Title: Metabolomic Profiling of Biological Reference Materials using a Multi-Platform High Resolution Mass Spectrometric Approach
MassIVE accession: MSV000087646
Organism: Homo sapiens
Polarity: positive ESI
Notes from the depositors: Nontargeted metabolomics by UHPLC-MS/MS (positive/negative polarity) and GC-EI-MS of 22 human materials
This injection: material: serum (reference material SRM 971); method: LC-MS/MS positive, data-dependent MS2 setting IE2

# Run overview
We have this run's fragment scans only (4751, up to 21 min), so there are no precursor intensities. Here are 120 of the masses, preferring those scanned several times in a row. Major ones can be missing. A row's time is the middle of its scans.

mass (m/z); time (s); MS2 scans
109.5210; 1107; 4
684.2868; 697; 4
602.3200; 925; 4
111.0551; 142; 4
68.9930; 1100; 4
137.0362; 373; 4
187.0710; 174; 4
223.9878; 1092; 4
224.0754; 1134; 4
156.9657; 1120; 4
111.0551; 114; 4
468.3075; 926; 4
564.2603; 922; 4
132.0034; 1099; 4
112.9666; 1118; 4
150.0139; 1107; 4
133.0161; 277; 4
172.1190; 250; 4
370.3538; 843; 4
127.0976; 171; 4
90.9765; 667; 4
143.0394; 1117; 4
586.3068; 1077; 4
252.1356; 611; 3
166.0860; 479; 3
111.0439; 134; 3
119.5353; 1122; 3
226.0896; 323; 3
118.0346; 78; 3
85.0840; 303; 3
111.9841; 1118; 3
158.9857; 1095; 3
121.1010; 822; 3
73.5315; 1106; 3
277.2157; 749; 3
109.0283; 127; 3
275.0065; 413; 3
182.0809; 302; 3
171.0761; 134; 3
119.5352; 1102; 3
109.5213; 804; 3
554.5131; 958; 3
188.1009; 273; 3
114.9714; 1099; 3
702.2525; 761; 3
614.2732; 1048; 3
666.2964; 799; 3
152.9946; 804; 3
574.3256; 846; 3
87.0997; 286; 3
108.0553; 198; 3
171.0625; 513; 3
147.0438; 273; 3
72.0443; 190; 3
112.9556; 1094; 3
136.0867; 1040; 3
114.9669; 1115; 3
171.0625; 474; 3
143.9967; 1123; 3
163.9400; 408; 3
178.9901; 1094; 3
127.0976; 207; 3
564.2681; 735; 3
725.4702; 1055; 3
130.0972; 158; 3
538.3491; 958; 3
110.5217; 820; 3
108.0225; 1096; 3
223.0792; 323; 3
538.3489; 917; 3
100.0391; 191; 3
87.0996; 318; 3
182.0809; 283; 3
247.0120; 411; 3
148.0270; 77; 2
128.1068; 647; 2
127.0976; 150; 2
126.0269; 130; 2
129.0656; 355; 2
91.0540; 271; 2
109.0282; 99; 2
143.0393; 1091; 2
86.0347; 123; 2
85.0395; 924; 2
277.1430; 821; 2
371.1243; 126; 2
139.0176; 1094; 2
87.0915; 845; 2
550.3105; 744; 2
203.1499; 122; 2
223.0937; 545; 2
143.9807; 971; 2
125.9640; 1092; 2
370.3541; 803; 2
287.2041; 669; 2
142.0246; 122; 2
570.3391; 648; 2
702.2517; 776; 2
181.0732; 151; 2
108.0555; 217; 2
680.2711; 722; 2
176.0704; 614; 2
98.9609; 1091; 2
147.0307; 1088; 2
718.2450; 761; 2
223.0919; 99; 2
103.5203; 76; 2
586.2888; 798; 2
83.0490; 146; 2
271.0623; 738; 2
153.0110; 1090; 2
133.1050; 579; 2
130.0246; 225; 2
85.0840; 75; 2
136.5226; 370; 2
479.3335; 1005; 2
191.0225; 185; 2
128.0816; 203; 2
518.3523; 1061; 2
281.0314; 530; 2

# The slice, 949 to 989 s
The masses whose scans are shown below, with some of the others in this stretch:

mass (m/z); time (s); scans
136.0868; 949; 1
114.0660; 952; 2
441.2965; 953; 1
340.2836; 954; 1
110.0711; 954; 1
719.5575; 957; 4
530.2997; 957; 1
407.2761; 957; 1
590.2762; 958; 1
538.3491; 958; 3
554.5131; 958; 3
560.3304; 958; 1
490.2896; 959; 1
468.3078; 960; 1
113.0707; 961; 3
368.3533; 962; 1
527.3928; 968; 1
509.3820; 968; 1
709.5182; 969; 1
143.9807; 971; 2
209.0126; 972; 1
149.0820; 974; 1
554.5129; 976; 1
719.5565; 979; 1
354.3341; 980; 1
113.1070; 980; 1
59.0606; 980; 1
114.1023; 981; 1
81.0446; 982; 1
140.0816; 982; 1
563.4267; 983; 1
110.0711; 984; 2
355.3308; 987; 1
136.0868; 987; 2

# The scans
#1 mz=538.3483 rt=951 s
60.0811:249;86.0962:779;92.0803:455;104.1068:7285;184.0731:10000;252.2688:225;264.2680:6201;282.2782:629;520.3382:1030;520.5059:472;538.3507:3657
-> A weak lead: LPC 18:1;O, C26H52NO8P, [M+H]+.
Peaks: 86.0962 C5H12N+; 104.1068 C5H14NO+; 184.0731 C5H15NO4P+; 264.2680 C18H34N+; 282.2782 C18H36NO+; 520.3382 C26H51NO7P+ loss of H2O; 538.3507 C26H53NO8P+ (precursor)

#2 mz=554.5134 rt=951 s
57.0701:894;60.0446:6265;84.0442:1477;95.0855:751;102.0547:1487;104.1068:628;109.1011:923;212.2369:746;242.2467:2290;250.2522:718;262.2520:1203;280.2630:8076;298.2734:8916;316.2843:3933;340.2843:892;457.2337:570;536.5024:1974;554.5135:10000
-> Probably Cer 34:1;O3, C34H67NO4, as [M+H]+.
Peaks: 57.0701 C4H9+; 60.0446 C2H6NO+; 84.0442 C4H6NO+; 95.0855 C7H11+; 102.0547 C4H8NO2+; 104.1068 C5H14NO+; 109.1011 C8H13+; 212.2369 C14H30N+; 242.2467 C15H32NO+; 250.2522 C17H32N+; 262.2520 C18H32N+; 280.2630 C18H34NO+; 298.2734 C18H36NO2+; 316.2843 C18H38NO3+; 340.2843 C20H38NO3+; 536.5024 C34H66NO3+ loss of H2O; 554.5135 C34H68NO4+ (precursor)

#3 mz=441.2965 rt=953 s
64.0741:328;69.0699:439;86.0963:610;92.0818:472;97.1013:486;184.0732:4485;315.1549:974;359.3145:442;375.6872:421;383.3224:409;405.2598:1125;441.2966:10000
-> By mass alone: 97.1013 C7H13+, 86.0963 C5H12N+, 69.0699 C5H9+.

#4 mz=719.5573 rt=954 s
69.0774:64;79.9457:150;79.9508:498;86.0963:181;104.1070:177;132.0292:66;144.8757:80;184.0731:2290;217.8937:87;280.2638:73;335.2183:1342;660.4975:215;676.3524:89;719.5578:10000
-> By mass alone: 104.1070 C5H14NO+, 86.0963 C5H12N+.

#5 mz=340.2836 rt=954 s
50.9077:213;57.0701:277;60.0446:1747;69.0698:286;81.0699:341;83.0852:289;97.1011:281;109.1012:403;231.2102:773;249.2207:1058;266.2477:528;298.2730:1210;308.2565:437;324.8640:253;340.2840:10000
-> Composition C20H38NO3+; not identified further.
Peaks: 57.0701 C4H9+; 60.0446 C2H6NO+; 69.0698 C5H9+; 81.0699 C6H9+; 83.0852 C6H11+; 97.1011 C7H13+; 109.1012 C8H13+; 231.2102 C17H27+; 249.2207 C17H29O+ loss of C3H9NO2; 266.2477 C17H32NO+ loss of C3H6O2; 298.2730 C18H36NO2+ loss of C2H2O; 340.2840 C20H38NO3+ (precursor)

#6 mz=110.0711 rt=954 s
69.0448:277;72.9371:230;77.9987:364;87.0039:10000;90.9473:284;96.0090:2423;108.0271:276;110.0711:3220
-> Composition C5H8N3+; not identified further. This scan alone may not settle the call. Much of the strong signal is not assigned to this ion.

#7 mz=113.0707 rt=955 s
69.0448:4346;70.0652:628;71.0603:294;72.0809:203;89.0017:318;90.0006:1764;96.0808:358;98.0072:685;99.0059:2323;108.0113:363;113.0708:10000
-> C5H9N2O+; most likely C5H8N2O as [M+H]+. No structure assigned.
Possible structures for C5H8N2O [M+H]+ (probability): OCCn1ccnc1, p=45%; none of these, p=55%
Peaks: 69.0448 C3H5N2+ loss of C2H4O; 70.0652 C4H8N+ loss of HNCO; 71.0603 C3H7N2+ loss of C2H2O; 113.0708 C5H9N2O+ (precursor)

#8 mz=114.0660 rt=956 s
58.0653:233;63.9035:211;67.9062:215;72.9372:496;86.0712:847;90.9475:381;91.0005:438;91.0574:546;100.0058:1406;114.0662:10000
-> C4H8N3O+; most likely C4H7N3O as [M+H]+. No structure assigned.

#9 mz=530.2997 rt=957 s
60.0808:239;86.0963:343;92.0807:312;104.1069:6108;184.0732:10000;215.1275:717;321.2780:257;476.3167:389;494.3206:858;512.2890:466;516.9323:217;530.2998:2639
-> Ranked ion formulas (unconfirmed): C23H50NO8P2+, score 0.78; C32H40N3O4+, score 0.18. Top candidate: [M+H]+ of C23H49NO8P2. Assuming C23H50NO8P2+: peaks explained: 512.2890 C23H48NO7P2+, 215.1275 C11H19O4+, 184.0732 C5H15NO4P+, 104.1069 C5H14NO+.

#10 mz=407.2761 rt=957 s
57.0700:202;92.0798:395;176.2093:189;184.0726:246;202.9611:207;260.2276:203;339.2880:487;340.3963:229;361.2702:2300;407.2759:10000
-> Tentative composition C22H40NaO5+.
Possible structures for C22H40O5 [M+Na]+ (probability): (2-formyloxy-3-hydroxypropyl) (Z)-octadec-9-enoate, CCCCCCCCC=CCCCCCCCC(=O)OCC(CO)OC=O, p=14%; none of these, p=86%
Peaks: 57.0700 C4H9+; 361.2702 C21H38NaO3+ loss of CH2O2; 407.2759 C22H40NaO5+ (precursor)

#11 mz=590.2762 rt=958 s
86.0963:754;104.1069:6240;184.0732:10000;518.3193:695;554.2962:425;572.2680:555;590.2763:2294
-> Ranked ion formulas (unconfirmed): C31H44NO8S+, score 0.62. Assuming C31H44NO8S+: assigned ions: 572.2680 C31H42NO7S+, 104.1069 C5H14NO+, 86.0963 C5H12N+.

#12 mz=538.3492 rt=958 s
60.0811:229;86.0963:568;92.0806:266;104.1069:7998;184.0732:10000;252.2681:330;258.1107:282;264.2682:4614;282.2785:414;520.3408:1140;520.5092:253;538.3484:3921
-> Probably LPC 18:1;O, C26H52NO8P, as [M+H]+.
Peaks: 86.0963 C5H12N+; 104.1069 C5H14NO+; 184.0732 C5H15NO4P+; 264.2682 C18H34N+; 282.2785 C18H36NO+; 520.3408 C26H51NO7P+ loss of H2O; 538.3484 C26H53NO8P+ (precursor)

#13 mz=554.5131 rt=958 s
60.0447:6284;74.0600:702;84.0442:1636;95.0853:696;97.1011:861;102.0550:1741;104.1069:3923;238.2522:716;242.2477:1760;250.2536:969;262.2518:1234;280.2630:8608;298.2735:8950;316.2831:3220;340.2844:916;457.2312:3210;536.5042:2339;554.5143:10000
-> Probably Cer 34:1;O3, C34H67NO4, as [M+H]+.
Peaks: 60.0447 C2H6NO+; 74.0600 C3H8NO+; 84.0442 C4H6NO+; 95.0853 C7H11+; 97.1011 C7H13+; 102.0550 C4H8NO2+; 104.1069 C5H14NO+; 238.2522 C16H32N+; 242.2477 C15H32NO+; 250.2536 C17H32N+; 262.2518 C18H32N+; 280.2630 C18H34NO+; 298.2735 C18H36NO2+; 316.2831 C18H38NO3+; 340.2844 C20H38NO3+; 536.5042 C34H66NO3+ loss of H2O; 554.5143 C34H68NO4+ (precursor)

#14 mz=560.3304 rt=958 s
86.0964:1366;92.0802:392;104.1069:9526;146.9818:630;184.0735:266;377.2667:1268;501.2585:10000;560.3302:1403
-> Elutes with scan 12, and together they fit one molecule, C26H52NO8P, as [M+H]+ there and [M+Na]+ here. Probably LPC 18:1;O, C26H52NO8P, as [M+Na]+.
Peaks: 86.0964 C5H12N+; 104.1069 C5H14NO+; 146.9818 C2H5NaO4P+; 501.2585 C23H43NaO8P+ loss of C3H9N; 560.3302 C26H52NNaO8P+ (precursor)

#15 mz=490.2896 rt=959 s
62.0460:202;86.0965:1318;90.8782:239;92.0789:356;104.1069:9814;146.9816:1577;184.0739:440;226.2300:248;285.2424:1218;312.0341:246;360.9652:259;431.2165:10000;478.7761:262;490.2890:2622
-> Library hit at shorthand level: LPC 14:0 | C22H46NO7P | [M+Na]+. Branching and the place of the chain on the backbone are not determined.
Peaks: 86.0965 C5H12N+; 104.1069 C5H14NO+; 146.9816 C2H5NaO4P+; 285.2424 C17H33O3+; 431.2165 C19H37NaO7P+ loss of C3H9N; 490.2890 C22H46NNaO7P+ (precursor)

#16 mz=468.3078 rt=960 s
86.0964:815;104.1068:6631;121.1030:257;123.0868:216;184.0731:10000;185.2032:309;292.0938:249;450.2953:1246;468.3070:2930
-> Appears at about the same time as scan 15, and together they fit one molecule, C22H46NO7P, as [M+Na]+ there and [M+H]+ here. Fragments are those of a lysophosphatidylcholine. Mass fits LPC 14:0, C22H46NO7P, as [M+H]+.
Peaks: 86.0964 C5H12N+; 104.1068 C5H14NO+; 184.0731 C5H15NO4P+; 468.3070 C22H47NO7P+ (precursor)

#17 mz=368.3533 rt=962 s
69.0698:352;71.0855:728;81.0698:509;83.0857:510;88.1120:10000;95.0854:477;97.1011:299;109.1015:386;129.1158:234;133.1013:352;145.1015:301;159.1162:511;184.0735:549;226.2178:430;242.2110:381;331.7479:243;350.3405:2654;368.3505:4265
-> C23H46NO2+; most likely C23H45NO2 as [M+H]+. No structure assigned.
Peaks: 71.0855 C5H11+; 81.0698 C6H9+; 83.0857 C6H11+; 88.1120 C5H14N+; 95.0854 C7H11+; 159.1162 C12H15+; 350.3405 C23H44NO+ loss of H2O; 368.3505 C23H46NO2+ (precursor)

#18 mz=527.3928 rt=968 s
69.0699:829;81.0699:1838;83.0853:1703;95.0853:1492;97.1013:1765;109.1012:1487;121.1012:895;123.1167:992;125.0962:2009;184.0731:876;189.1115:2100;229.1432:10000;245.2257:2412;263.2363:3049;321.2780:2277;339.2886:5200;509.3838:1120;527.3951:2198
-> Tentative composition C30H55O7+.
Peaks: 69.0699 C5H9+; 81.0699 C6H9+; 83.0853 C6H11+; 95.0853 C7H11+; 97.1013 C7H13+; 109.1012 C8H13+; 121.1012 C9H13+; 123.1167 C9H15+; 125.0962 C8H13O+; 189.1115 C9H17O4+; 229.1432 C12H21O4+; 245.2257 C18H29+; 263.2363 C18H31O+; 321.2780 C21H37O2+; 339.2886 C21H39O3+ loss of C9H16O4; 509.3838 C30H53O6+ loss of H2O; 527.3951 C30H55O7+ (precursor)

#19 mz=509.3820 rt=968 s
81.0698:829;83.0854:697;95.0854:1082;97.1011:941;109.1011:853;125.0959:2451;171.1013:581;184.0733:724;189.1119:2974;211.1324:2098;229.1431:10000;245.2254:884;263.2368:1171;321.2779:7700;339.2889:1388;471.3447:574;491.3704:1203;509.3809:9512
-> C30H53O6+; most likely C30H52O6 as [M+H]+. No structure assigned.
Possible structures for C30H52O6 [M+H]+ (probability): CCCCCC=CCC=CCCCCCCCC(=O)OCCCOC(=O)CCCCCCCC(=O)O (in silico), p=13%; none of these, p=87%
Peaks: 81.0698 C6H9+; 83.0854 C6H11+; 95.0854 C7H11+; 97.1011 C7H13+; 109.1011 C8H13+; 125.0959 C8H13O+; 171.1013 C9H15O3+; 189.1119 C9H17O4+; 211.1324 C12H19O3+; 229.1431 C12H21O4+; 245.2254 C18H29+; 263.2368 C18H31O+; 321.2779 C21H37O2+ loss of C9H16O4; 339.2889 C21H39O3+ loss of C9H14O3; 491.3704 C30H51O5+ loss of H2O; 509.3809 C30H53O6+ (precursor)

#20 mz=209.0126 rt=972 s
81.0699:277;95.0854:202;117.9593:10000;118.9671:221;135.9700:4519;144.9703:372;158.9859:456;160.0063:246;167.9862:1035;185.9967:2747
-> Likely inorganic or metal-containing ion.

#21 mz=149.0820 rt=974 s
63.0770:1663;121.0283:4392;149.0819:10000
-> Tentative composition C7H9N4+. This scan alone may not settle the call.

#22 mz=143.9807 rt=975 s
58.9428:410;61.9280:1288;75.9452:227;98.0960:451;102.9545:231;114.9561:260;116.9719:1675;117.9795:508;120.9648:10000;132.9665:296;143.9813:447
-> Likely inorganic or metal-containing ion.

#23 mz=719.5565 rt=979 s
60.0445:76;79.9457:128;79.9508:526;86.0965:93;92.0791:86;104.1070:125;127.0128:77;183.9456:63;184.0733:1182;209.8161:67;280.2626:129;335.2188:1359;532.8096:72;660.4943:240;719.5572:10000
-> By mass alone: 104.1070 C5H14NO+, 86.0965 C5H12N+, 60.0445 C2H6NO+.

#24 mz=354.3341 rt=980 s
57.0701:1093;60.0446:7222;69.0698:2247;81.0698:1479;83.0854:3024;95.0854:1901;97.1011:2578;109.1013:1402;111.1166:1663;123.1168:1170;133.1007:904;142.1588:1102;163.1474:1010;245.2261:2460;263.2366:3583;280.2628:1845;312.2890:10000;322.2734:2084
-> C22H44NO2+; most likely C22H43NO2 as [M+H]+. No structure assigned.
Peaks: 57.0701 C4H9+; 60.0446 C2H6NO+; 69.0698 C5H9+; 81.0698 C6H9+; 83.0854 C6H11+; 95.0854 C7H11+; 97.1011 C7H13+; 109.1013 C8H13+; 111.1166 C8H15+; 123.1168 C9H15+; 133.1007 C10H13+; 142.1588 C9H20N+; 163.1474 C12H19+; 280.2628 C18H34NO+ loss of C4H10O; 312.2890 C19H38NO2+ loss of C3H6

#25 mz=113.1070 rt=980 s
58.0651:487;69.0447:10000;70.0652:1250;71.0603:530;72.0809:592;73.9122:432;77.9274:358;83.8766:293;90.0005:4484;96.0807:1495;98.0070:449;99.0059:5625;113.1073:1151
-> C6H13N2+; most likely C6H12N2 as [M+H]+. No structure assigned.
Peaks: 58.0651 C3H8N+ loss of C3H5N; 69.0447 C3H5N2+ loss of C3H8; 70.0652 C4H8N+ loss of C2H5N; 71.0603 C3H7N2+ loss of C3H6; 72.0809 C4H10N+ loss of C2H3N; 96.0807 C6H10N+ loss of NH3; 113.1073 C6H13N2+ (precursor)

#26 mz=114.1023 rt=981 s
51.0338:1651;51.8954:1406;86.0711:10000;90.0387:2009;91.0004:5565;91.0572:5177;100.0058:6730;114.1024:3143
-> C5H12N3+; most likely C5H11N3 as [M+H]+. No structure assigned.

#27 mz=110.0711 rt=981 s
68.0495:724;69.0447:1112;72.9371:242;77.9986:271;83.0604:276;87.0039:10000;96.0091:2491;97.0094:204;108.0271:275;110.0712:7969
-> Tentative composition C5H8N3+. This scan alone may not settle the call. Much of the strong signal is not assigned to this ion.

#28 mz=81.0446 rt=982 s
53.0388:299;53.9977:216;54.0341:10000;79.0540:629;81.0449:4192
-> Precursor loses HCN to 54.0341. By mass alone: 54.0341 C3H4N+. Ranked ion formulas (unconfirmed): C4H5N2+, score 0.83. Top candidate: [M+H]+ of C4H4N2.

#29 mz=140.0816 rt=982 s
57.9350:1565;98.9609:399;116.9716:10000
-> C6H10N3O+; most likely C6H9N3O as [M+H]+. No structure assigned. Much of the strong signal is not assigned to this ion.

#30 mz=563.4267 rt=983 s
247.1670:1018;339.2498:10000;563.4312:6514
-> Ranked ion formulas (unconfirmed): C32H60NaO6+, score 0.15.

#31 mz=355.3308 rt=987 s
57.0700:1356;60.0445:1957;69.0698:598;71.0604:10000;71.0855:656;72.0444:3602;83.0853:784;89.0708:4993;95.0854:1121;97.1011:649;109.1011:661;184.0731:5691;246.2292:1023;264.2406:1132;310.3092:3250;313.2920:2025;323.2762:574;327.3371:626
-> Precursor loses CH3NO to 310.3092. By mass alone: 109.1011 C8H13+, 97.1011 C7H13+, 95.0854 C7H11+, 89.0708 C3H9N2O+, 83.0853 C6H11+, 72.0444 C3H6NO+, 71.0855 C5H11+, 71.0604 C3H7N2+, 69.0698 C5H9+, 60.0445 C2H6NO+, 57.0700 C4H9+.

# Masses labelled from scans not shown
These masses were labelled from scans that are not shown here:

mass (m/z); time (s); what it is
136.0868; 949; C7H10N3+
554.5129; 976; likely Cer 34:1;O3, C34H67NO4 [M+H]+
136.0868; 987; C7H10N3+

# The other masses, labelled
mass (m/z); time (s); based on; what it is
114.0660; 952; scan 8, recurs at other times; probably C4H7N3O [M+H]+ (perhaps background, or a peak's tail)
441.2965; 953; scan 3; unassigned
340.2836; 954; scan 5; C20H38NO3+
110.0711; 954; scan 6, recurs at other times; probably C5H8N3+ (the spectrum may be mixed) (perhaps background, or a peak's tail)
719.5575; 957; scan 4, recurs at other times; unassigned (perhaps background, or a peak's tail)
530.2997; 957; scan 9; unassigned
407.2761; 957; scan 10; tentatively C22H40NaO5+
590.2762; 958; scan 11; unassigned
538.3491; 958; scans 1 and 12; likely LPC 18:1;O, C26H52NO8P [M+H]+
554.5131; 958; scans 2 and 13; likely Cer 34:1;O3, C34H67NO4 [M+H]+
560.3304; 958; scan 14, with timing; probably [M+Na]+ of the molecule that gives 538.3491 (likely LPC 18:1;O)
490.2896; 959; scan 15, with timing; probably [M+Na]+ of the molecule that gives 468.3078 (LPC 14:0)
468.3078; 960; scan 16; LPC 14:0, C22H46NO7P [M+H]+
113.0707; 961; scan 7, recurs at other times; probably C5H8N2O [M+H]+ (perhaps background, or a peak's tail)
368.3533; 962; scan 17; probably C23H45NO2 [M+H]+
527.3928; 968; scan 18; tentatively C30H55O7+
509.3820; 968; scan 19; probably C30H52O6 [M+H]+
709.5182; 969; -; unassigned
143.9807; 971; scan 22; probably an inorganic or metal-containing ion
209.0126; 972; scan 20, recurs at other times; probably an inorganic or metal-containing ion (perhaps background, or a peak's tail)
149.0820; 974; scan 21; tentatively C7H9N4+
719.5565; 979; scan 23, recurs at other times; unassigned (perhaps background, or a peak's tail)
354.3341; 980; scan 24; probably C22H43NO2 [M+H]+
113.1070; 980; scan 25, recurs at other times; probably C6H12N2 [M+H]+ (perhaps background, or a peak's tail)
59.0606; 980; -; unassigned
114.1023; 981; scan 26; probably C5H11N3 [M+H]+
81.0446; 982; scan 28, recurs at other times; unassigned (perhaps background, or a peak's tail)
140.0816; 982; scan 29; probably C6H9N3O [M+H]+ (the spectrum may be mixed)
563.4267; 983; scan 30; unassigned
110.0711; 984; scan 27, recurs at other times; tentatively C5H8N3+ (the spectrum may be mixed) (perhaps background, or a peak's tail)
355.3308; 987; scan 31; unassigned

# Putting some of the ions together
- At 958 s, 2 masses probably come from one molecule, likely LPC 18:1;O (C26H52NO8P): 538.3491 [M+H]+ and 560.3304 [M+Na]+.
- At 960 s, 2 masses probably come from one molecule, LPC 14:0 (C22H46NO7P): 468.3078 [M+H]+ and 490.2896 [M+Na]+.